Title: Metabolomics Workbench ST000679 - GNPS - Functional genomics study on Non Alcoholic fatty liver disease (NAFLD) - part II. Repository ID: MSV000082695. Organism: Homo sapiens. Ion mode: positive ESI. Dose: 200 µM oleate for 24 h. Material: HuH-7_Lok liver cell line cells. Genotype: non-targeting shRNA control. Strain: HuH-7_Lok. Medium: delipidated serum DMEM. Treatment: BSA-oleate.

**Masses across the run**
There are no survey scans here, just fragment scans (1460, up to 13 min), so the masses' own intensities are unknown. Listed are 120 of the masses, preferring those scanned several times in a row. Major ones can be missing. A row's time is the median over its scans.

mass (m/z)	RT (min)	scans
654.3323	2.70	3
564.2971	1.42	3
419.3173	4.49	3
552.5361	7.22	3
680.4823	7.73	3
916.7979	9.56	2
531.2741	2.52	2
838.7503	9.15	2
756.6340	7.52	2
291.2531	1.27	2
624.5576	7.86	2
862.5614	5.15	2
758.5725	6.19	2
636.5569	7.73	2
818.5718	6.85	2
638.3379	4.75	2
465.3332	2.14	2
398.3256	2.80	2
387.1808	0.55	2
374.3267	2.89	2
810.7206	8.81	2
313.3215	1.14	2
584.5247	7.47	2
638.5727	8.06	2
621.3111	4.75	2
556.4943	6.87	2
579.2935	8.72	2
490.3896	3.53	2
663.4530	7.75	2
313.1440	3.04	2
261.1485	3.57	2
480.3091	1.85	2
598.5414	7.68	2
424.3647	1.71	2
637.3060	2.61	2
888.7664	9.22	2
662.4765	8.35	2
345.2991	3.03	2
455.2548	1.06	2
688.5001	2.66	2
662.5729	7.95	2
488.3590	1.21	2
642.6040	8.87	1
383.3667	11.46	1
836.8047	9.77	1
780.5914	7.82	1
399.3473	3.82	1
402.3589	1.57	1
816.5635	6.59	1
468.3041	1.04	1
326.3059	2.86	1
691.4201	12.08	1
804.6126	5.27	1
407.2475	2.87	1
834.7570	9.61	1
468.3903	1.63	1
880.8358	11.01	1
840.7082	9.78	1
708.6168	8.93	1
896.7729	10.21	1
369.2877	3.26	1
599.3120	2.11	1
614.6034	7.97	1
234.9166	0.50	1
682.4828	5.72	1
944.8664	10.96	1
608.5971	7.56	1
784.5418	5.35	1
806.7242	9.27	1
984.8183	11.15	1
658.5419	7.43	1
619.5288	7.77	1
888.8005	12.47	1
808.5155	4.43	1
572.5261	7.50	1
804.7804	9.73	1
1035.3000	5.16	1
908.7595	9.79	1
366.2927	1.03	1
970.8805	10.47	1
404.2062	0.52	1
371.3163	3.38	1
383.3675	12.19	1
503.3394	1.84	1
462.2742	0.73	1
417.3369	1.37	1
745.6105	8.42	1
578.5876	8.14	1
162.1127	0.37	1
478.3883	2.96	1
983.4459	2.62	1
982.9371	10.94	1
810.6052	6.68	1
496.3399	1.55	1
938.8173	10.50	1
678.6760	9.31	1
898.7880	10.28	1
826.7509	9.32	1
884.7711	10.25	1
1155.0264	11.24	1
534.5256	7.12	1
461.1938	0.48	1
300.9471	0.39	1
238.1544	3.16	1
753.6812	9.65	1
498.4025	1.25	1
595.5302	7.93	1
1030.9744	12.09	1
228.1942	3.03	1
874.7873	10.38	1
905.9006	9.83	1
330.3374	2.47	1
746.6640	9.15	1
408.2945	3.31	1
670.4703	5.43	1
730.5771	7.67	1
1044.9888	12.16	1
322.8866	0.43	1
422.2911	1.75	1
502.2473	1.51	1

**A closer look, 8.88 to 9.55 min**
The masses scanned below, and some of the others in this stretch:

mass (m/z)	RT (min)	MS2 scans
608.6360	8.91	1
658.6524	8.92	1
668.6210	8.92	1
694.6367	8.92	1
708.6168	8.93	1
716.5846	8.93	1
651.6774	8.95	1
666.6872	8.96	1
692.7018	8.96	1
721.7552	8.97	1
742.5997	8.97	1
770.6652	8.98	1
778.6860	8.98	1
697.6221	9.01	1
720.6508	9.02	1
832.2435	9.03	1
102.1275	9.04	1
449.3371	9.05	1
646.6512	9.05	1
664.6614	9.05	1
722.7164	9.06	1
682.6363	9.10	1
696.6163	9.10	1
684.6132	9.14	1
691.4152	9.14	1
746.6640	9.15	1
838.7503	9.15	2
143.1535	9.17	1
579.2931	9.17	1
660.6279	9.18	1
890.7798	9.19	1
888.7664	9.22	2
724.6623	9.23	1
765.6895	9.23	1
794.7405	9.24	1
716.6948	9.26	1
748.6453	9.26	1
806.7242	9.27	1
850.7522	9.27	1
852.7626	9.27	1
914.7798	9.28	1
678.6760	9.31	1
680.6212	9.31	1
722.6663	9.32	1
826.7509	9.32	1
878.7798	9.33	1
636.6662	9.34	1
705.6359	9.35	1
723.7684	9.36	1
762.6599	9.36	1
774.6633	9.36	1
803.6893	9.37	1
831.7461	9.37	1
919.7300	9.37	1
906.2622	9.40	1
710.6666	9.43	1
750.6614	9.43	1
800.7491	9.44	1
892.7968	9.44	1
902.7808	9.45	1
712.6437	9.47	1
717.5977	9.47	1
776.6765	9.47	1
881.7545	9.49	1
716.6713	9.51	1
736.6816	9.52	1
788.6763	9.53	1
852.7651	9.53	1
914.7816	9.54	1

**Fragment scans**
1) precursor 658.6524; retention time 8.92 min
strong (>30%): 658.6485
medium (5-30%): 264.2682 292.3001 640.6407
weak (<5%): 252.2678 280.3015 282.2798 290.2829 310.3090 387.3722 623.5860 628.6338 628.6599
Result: Level 3: Cer 44:2;O2 | C44H85NO3 | [M+H-H2O]+. Sum composition; the individual chains are not resolved.
Peak formulas, by exact mass: 658.6485 precursor; 640.6407 C44H82NO+; 310.3090 C20H40NO+; 292.3001 C20H38N+; 290.2829 C20H36N+; 282.2798 C18H36NO+; 280.3015 C19H38N+; 264.2682 C18H34N+; 252.2678 C17H34N+

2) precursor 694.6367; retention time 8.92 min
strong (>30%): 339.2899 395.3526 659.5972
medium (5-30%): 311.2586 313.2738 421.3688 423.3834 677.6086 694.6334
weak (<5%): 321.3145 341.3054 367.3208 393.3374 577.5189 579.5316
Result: [M+NH4]+ of DG 18:1_22:1, C43H80O5 (rule-based lipid annotation). Chain lengths come from the fragments; sn-positions and double-bond positions are open.
Peak formulas, by exact mass: 694.6334 precursor; 677.6086 C43H81O5+; 659.5972 C43H79O4+; 423.3834 C27H51O3+; 421.3688 C27H49O3+; 395.3526 C25H47O3+; 339.2899 C21H39O3+; 313.2738 C19H37O3+; 311.2586 C19H35O3+

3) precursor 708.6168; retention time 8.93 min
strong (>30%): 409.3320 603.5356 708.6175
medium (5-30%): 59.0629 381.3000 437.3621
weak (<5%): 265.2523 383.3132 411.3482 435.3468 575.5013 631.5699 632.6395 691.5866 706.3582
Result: [M+NH4]+ of TG 40:2, C43H78O6 (rule-based lipid annotation). Sum composition; the individual chains are not resolved.
Peak formulas, by exact mass: 708.6175 precursor; 691.5866 C43H79O6+; 603.5356 C39H71O4+; 437.3621 C27H49O4+; 409.3320 C25H45O4+; 381.3000 C23H41O4+

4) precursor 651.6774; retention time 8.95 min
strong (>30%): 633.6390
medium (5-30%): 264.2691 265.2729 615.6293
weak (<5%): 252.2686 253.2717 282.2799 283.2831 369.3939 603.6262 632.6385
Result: Best ion formula, uncertain: C42H87N2O2+. Another ion of the same compound would help confirm this. Confidence 0.77.
Peak formulas, by exact mass: 282.2799 C18H36NO+; 264.2691 C18H34N+

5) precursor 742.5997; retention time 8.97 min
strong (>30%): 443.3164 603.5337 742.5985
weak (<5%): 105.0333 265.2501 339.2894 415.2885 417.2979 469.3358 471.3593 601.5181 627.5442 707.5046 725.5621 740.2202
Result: C46H80NO6+; most likely C46H76O6 as [M+NH4]+. No structure assigned. Confidence 0.76.
Peak formulas, by exact mass: 742.5985 precursor; 603.5337 C39H71O4+; 601.5181 C39H69O4+; 443.3164 C28H43O4+
Structure candidates for C46H76O6 [M+NH4]+, most likely first: 1,3-bis[[(Z)-octadec-9-enoyl]oxy]propan-2-yl benzoate, CCCCCCCCC=CCCCCCCCC(=O)OCC(COC(=O)CCCCCCCC=CCCCCCCCC)OC(=O)c1ccccc1: 0.14; CCCCCCCCC=CCCCCCCCC(=O)OCC(COC(=O)c1ccccc1)OC(=O)CCCCCCCC=CCCCCCCCC (in silico): 0.13; CCCCCCCCC=CCCCCCCCC(=O)OCC(COc1ccc(C=O)cc1)OC(=O)CCCCCCCC=CCCCCCCCC: 0.05; not listed: 0.68

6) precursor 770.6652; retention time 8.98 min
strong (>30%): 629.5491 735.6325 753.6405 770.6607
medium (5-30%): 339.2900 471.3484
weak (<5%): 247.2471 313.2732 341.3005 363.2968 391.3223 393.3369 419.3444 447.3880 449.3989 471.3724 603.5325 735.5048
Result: C49H88NO5+; most likely C49H84O5 as [M+NH4]+. No structure assigned. Confidence 0.89.
Peak formulas, by exact mass: 770.6607 precursor; 753.6405 C49H85O5+; 735.6325 C49H83O4+; 629.5491 C41H73O4+; 603.5325 C39H71O4+; 471.3484 C30H47O4+; 449.3989 C29H53O3+; 393.3369 C25H45O3+; 391.3223 C25H43O3+; 339.2900 C21H39O3+; 313.2732 C19H37O3+

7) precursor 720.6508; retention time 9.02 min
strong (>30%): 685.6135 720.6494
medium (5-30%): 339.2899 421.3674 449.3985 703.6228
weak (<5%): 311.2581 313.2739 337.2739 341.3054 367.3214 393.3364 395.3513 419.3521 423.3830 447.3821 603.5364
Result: DG 18:1_24:2, C45H82O5, [M+NH4]+; diacylglycerol by its class-specific fragments. Chain lengths come from the fragments; sn-positions and double-bond positions are open.
Peak formulas, by exact mass: 720.6494 precursor; 703.6228 C45H83O5+; 685.6135 C45H81O4+; 449.3985 C29H53O3+; 447.3821 C29H51O3+; 421.3674 C27H49O3+; 339.2899 C21H39O3+

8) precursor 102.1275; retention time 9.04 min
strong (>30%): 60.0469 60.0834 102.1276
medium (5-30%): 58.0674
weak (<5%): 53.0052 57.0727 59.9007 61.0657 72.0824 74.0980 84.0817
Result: Best ion formula, uncertain: C6H16N+. A better scan would help confirm this.

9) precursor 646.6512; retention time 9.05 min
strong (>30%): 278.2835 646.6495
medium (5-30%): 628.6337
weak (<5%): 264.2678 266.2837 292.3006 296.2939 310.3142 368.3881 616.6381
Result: C43H84NO2+; most likely C43H85NO3 as [M+H-H2O]+. No structure assigned. Confidence 0.97.
Peak formulas, by exact mass: 646.6495 precursor; 616.6381 C42H82NO+; 296.2939 C19H38NO+; 292.3006 C20H38N+; 278.2835 C19H36N+; 266.2837 C18H36N+; 264.2678 C18H34N+

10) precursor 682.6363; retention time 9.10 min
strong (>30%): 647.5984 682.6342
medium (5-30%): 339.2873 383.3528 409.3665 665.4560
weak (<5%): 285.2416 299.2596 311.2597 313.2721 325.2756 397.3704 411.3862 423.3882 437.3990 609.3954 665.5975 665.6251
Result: Best ion formula, uncertain: C42H84NO5+.
Peak formulas, by exact mass: 682.6342 precursor; 647.5984 C42H79O4+; 409.3665 C26H49O3+; 383.3528 C24H47O3+

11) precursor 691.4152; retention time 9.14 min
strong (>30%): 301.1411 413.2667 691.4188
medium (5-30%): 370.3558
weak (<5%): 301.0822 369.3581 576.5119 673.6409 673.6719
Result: Best ion formula, uncertain: C40H60NaO8+. Confidence 0.68.
Peak formulas, by exact mass: 691.4188 precursor; 301.1411 C16H22NaO4+

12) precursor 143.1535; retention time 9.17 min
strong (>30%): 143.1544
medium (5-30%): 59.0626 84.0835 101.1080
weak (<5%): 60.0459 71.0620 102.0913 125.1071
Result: Small ions: 101.1080 C5H13N2+.

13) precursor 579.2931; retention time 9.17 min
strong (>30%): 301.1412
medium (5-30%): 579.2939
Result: Best ion formula, uncertain: C32H44NaO8+. A better scan would help confirm this. Confidence 0.80.
Peak formulas, by exact mass: 579.2939 precursor; 301.1412 C16H22NaO4+

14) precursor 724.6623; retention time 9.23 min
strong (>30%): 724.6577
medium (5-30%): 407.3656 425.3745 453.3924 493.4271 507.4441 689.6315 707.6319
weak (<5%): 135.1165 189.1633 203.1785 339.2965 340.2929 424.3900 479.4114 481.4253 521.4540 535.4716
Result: Best ion formula, uncertain: C48H86NO3+.

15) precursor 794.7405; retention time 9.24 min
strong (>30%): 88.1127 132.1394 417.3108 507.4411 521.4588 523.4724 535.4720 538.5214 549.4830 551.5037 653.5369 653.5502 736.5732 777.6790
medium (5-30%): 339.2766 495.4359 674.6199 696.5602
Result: Small ions: 88.1127 C5H14N+.

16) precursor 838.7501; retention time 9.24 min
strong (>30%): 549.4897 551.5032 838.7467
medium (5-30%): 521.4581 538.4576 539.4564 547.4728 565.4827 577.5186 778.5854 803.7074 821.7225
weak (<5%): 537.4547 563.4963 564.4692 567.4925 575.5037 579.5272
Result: C51H100NO7+; most likely C51H96O7 as [M+NH4]+. No structure assigned. Confidence 0.90.
Peak formulas, by exact mass: 838.7467 precursor; 821.7225 C51H97O7+; 577.5186 C37H69O4+; 565.4827 C35H65O5+; 551.5032 C35H67O4+; 549.4897 C35H65O4+; 521.4581 C33H61O4+

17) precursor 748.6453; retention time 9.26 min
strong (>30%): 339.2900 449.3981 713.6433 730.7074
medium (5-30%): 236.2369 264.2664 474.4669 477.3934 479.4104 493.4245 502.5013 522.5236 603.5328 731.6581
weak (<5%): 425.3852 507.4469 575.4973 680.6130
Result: Best ion formula, uncertain: C46H86NO6+.

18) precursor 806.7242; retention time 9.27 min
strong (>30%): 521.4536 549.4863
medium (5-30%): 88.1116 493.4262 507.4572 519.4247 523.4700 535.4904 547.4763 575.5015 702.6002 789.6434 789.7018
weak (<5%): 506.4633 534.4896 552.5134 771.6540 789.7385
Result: [M+NH4]+ of TG 47:2, C50H92O6 (rule-based lipid annotation). Sum composition; the individual chains are not resolved.
Peak formulas, by exact mass: 575.5015 C37H67O4+; 549.4863 C35H65O4+; 523.4700 C33H63O4+; 521.4536 C33H61O4+; 493.4262 C31H57O4+; 88.1116 C5H14N+

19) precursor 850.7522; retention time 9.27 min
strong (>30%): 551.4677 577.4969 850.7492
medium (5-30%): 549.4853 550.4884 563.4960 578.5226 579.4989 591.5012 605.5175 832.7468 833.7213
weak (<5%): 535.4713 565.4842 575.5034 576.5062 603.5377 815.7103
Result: Best ion formula, uncertain: C52H100NO7+. Confidence 0.86. Class: Glycerolipids.
Peak formulas, by exact mass: 850.7492 precursor; 833.7213 C52H97O7+; 815.7103 C52H95O6+; 605.5175 C38H69O5+; 603.5377 C39H71O4+; 591.5012 C37H67O5+; 579.4989 C36H67O5+; 575.5034 C37H67O4+; 565.4842 C35H65O5+; 551.4677 C34H63O5+; 549.4853 C35H65O4+; 535.4713 C34H63O4+

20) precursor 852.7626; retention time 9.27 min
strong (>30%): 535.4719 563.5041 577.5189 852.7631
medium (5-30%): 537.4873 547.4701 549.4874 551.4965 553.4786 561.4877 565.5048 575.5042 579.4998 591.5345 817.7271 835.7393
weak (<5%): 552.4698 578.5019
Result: Best ion formula, uncertain: C52H102NO7+.
Peak formulas, by exact mass: 852.7631 precursor; 835.7393 C52H99O7+; 817.7271 C52H97O6+; 591.5345 C38H71O4+; 579.4998 C36H67O5+; 578.5019 C32H68NO7+; 577.5189 C37H69O4+; 563.5041 C36H67O4+; 549.4874 C35H65O4+; 537.4873 C34H65O4+; 535.4719 C34H63O4+

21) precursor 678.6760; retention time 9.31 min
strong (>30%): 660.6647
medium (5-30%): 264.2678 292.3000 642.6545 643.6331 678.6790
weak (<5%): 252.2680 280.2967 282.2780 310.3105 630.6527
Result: A weak lead: Cer 44:1;O2, C44H87NO3, [M+H]+. Confidence 0.67.
Peak formulas, by exact mass: 678.6790 precursor; 660.6647 C44H86NO2+; 642.6545 C44H84NO+; 292.3000 C20H38N+; 264.2678 C18H34N+

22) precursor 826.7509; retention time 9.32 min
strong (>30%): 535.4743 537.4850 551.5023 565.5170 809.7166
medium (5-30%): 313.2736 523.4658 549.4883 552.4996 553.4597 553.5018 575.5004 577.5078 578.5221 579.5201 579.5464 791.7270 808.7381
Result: Best ion formula, uncertain: C50H100NO7+. Confidence 0.77.
Peak formulas, by exact mass: 808.7381 C50H98NO6+; 565.5170 C36H69O4+; 552.4996 C34H66NO4+; 551.5023 C35H67O4+; 537.4850 C34H65O4+; 313.2736 C19H37O3+

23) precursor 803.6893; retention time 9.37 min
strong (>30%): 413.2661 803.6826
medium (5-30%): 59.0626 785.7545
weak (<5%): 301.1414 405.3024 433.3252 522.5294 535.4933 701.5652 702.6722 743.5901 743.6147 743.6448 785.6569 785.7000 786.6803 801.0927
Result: The ion is C49H91N2O6+. Another ion of the same compound would help confirm this. Confidence 0.94.
Peak formulas, by exact mass: 803.6826 precursor; 413.2661 C21H37N2O6+

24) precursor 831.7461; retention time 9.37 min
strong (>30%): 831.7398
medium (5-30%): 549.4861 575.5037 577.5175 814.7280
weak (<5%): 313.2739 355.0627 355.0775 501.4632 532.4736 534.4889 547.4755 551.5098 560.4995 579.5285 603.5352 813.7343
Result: C53H99O6+; most likely C53H98O6 as [M+H]+. No structure assigned. Confidence 0.93. Class: Glycerolipids.
Peak formulas, by exact mass: 831.7398 precursor; 813.7343 C53H97O5+; 603.5352 C39H71O4+; 577.5175 C37H69O4+; 575.5037 C37H67O4+; 549.4861 C35H65O4+; 313.2739 C19H37O3+

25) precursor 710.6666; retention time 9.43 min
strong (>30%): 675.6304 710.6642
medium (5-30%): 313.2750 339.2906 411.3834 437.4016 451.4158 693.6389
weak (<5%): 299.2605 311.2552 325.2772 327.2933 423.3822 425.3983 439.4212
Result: C44H88NO5+; most likely C44H84O5 as [M+NH4]+. No structure assigned. Confidence 0.94. Class: Glycerolipids.
Peak formulas, by exact mass: 710.6642 precursor; 693.6389 C44H85O5+; 675.6304 C44H83O4+; 451.4158 C29H55O3+; 411.3834 C26H51O3+; 339.2906 C21H39O3+; 313.2750 C19H37O3+

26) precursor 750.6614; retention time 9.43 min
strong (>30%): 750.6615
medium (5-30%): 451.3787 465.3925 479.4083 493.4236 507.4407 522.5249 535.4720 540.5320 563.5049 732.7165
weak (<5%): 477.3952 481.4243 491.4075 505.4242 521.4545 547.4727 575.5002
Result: The ion is C46H88NO6+. Confidence 0.99. Class: Glycerolipids.
Peak formulas, by exact mass: 750.6615 precursor; 575.5002 C37H67O4+; 563.5049 C36H67O4+; 547.4727 C35H63O4+; 540.5320 C34H70NO3+; 535.4720 C34H63O4+; 522.5249 C34H68NO2+; 521.4545 C33H61O4+; 507.4407 C32H59O4+; 505.4242 C32H57O4+; 493.4236 C31H57O4+; 491.4075 C31H55O4+; 481.4243 C30H57O4+; 479.4083 C30H55O4+; 477.3952 C30H53O4+; 465.3925 C29H53O4+; 451.3787 C28H51O4+

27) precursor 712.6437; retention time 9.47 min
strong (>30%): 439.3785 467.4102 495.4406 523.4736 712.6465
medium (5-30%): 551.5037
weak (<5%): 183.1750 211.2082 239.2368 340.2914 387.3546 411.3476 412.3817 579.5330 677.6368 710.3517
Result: Lipid: TG 40:0 (C43H82O6, [M+NH4]+).
Peak formulas, by exact mass: 712.6465 precursor; 551.5037 C35H67O4+; 523.4736 C33H63O4+; 495.4406 C31H59O4+; 467.4102 C29H55O4+; 439.3785 C27H51O4+; 411.3476 C25H47O4+

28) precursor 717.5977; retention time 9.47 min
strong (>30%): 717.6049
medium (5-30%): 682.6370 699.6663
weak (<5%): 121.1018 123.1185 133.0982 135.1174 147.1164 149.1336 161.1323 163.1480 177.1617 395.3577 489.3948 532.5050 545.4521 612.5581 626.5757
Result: Comes out with scan 27, and the two masses fit one molecule, C43H82O6, as [M+NH4]+ there and [M+Na]+ here. So this ion is probably C43H82NaO6+.

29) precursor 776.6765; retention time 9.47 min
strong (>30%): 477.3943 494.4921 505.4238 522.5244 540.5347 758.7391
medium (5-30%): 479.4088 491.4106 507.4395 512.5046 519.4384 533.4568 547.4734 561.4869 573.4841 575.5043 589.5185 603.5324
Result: The ion is C48H90NO6+. Confidence 0.97. Class: Glycerolipids.
Peak formulas, by exact mass: 603.5324 C39H71O4+; 589.5185 C38H69O4+; 575.5043 C37H67O4+; 561.4869 C36H65O4+; 547.4734 C35H63O4+; 540.5347 C34H70NO3+; 533.4568 C34H61O4+; 522.5244 C34H68NO2+; 519.4384 C33H59O4+; 512.5046 C32H66NO3+; 507.4395 C32H59O4+; 505.4238 C32H57O4+; 494.4921 C32H64NO2+; 491.4106 C31H55O4+; 479.4088 C30H55O4+; 477.3943 C30H53O4+

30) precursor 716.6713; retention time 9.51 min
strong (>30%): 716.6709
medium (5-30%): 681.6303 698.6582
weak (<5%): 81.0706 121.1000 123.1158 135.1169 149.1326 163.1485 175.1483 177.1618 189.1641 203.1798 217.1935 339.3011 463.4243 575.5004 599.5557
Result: Level 4: C50H85NO | [M+H]+.
Peak formulas, by exact mass: 716.6709 precursor; 698.6582 C50H84N+; 681.6303 C50H81+; 599.5557 C44H71+; 203.1798 C15H23+; 189.1641 C14H21+; 175.1483 C13H19+; 163.1485 C12H19+; 149.1326 C11H17+; 135.1169 C10H15+; 81.0706 C6H9+

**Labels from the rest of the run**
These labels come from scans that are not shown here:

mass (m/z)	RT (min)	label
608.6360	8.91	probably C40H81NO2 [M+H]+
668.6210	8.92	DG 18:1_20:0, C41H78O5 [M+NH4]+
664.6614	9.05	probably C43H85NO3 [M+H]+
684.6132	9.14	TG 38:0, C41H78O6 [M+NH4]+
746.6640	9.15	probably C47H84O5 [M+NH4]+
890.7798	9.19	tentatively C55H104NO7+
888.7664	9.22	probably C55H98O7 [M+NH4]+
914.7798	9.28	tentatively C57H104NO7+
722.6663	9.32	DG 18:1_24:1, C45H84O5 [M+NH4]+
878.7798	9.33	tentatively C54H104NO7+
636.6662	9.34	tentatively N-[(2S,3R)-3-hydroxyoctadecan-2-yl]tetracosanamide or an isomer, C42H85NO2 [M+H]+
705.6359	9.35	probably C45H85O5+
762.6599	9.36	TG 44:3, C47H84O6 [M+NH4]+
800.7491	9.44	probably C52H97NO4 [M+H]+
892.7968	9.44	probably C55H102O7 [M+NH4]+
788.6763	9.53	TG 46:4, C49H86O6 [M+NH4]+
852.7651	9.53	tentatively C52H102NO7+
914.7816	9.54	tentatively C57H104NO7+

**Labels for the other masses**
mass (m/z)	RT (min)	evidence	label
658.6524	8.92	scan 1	Cer 44:2;O2, C44H85NO3 [M+H-H2O]+
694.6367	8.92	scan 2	DG 18:1_22:1, C43H80O5 [M+NH4]+
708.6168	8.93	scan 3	TG 40:2, C43H78O6 [M+NH4]+
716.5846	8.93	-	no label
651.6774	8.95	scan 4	tentatively C42H87N2O2+
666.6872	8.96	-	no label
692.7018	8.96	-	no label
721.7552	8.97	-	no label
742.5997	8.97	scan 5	probably C46H76O6 [M+NH4]+
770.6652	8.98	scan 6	probably C49H84O5 [M+NH4]+
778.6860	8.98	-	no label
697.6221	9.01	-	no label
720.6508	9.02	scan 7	DG 18:1_24:2, C45H82O5 [M+NH4]+
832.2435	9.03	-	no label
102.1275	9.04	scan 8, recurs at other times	tentatively C6H16N+ (perhaps background, or a peak's tail)
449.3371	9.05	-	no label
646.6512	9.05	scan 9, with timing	probably [M+H-H2O]+ of the molecule that gives 664.6614 (C43H85NO3)
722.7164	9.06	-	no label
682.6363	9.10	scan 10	tentatively C42H84NO5+
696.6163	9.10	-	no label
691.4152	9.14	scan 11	tentatively C40H60NaO8+
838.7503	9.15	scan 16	probably C51H96O7 [M+NH4]+
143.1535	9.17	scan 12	no label
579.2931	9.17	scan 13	tentatively C32H44NaO8+
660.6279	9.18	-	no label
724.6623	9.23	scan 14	tentatively C48H86NO3+
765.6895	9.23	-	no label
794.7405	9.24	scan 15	no label
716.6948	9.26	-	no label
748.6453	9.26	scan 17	tentatively C46H86NO6+
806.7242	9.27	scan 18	TG 47:2, C50H92O6 [M+NH4]+
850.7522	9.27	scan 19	tentatively C52H100NO7+
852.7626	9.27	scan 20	tentatively C52H102NO7+
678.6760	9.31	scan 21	tentatively Cer 44:1;O2, C44H87NO3 [M+H]+
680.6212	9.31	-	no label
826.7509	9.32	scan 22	tentatively C50H100NO7+
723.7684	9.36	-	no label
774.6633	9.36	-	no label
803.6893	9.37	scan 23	probably C49H91N2O6+
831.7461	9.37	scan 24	probably C53H98O6 [M+H]+
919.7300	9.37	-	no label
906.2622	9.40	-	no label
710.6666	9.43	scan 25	probably C44H84O5 [M+NH4]+
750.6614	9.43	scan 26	C46H88NO6+
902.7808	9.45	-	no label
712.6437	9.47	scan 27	TG 40:0, C43H82O6 [M+NH4]+
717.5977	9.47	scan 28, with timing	probably [M+Na]+ of the molecule that gives 712.6437 (TG 40:0)
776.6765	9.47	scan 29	C48H90NO6+
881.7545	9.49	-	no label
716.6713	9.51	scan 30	probably C50H85NO [M+H]+
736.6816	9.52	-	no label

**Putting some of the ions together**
- At 9.05 min, 2 masses probably come from one molecule, C43H85NO3: 664.6614 [M+H]+ and 646.6512 [M+H-H2O]+.
- At 9.47 min, 2 masses probably come from one molecule, TG 40:0 (C43H82O6): 712.6437 [M+NH4]+ and 717.5977 [M+Na]+.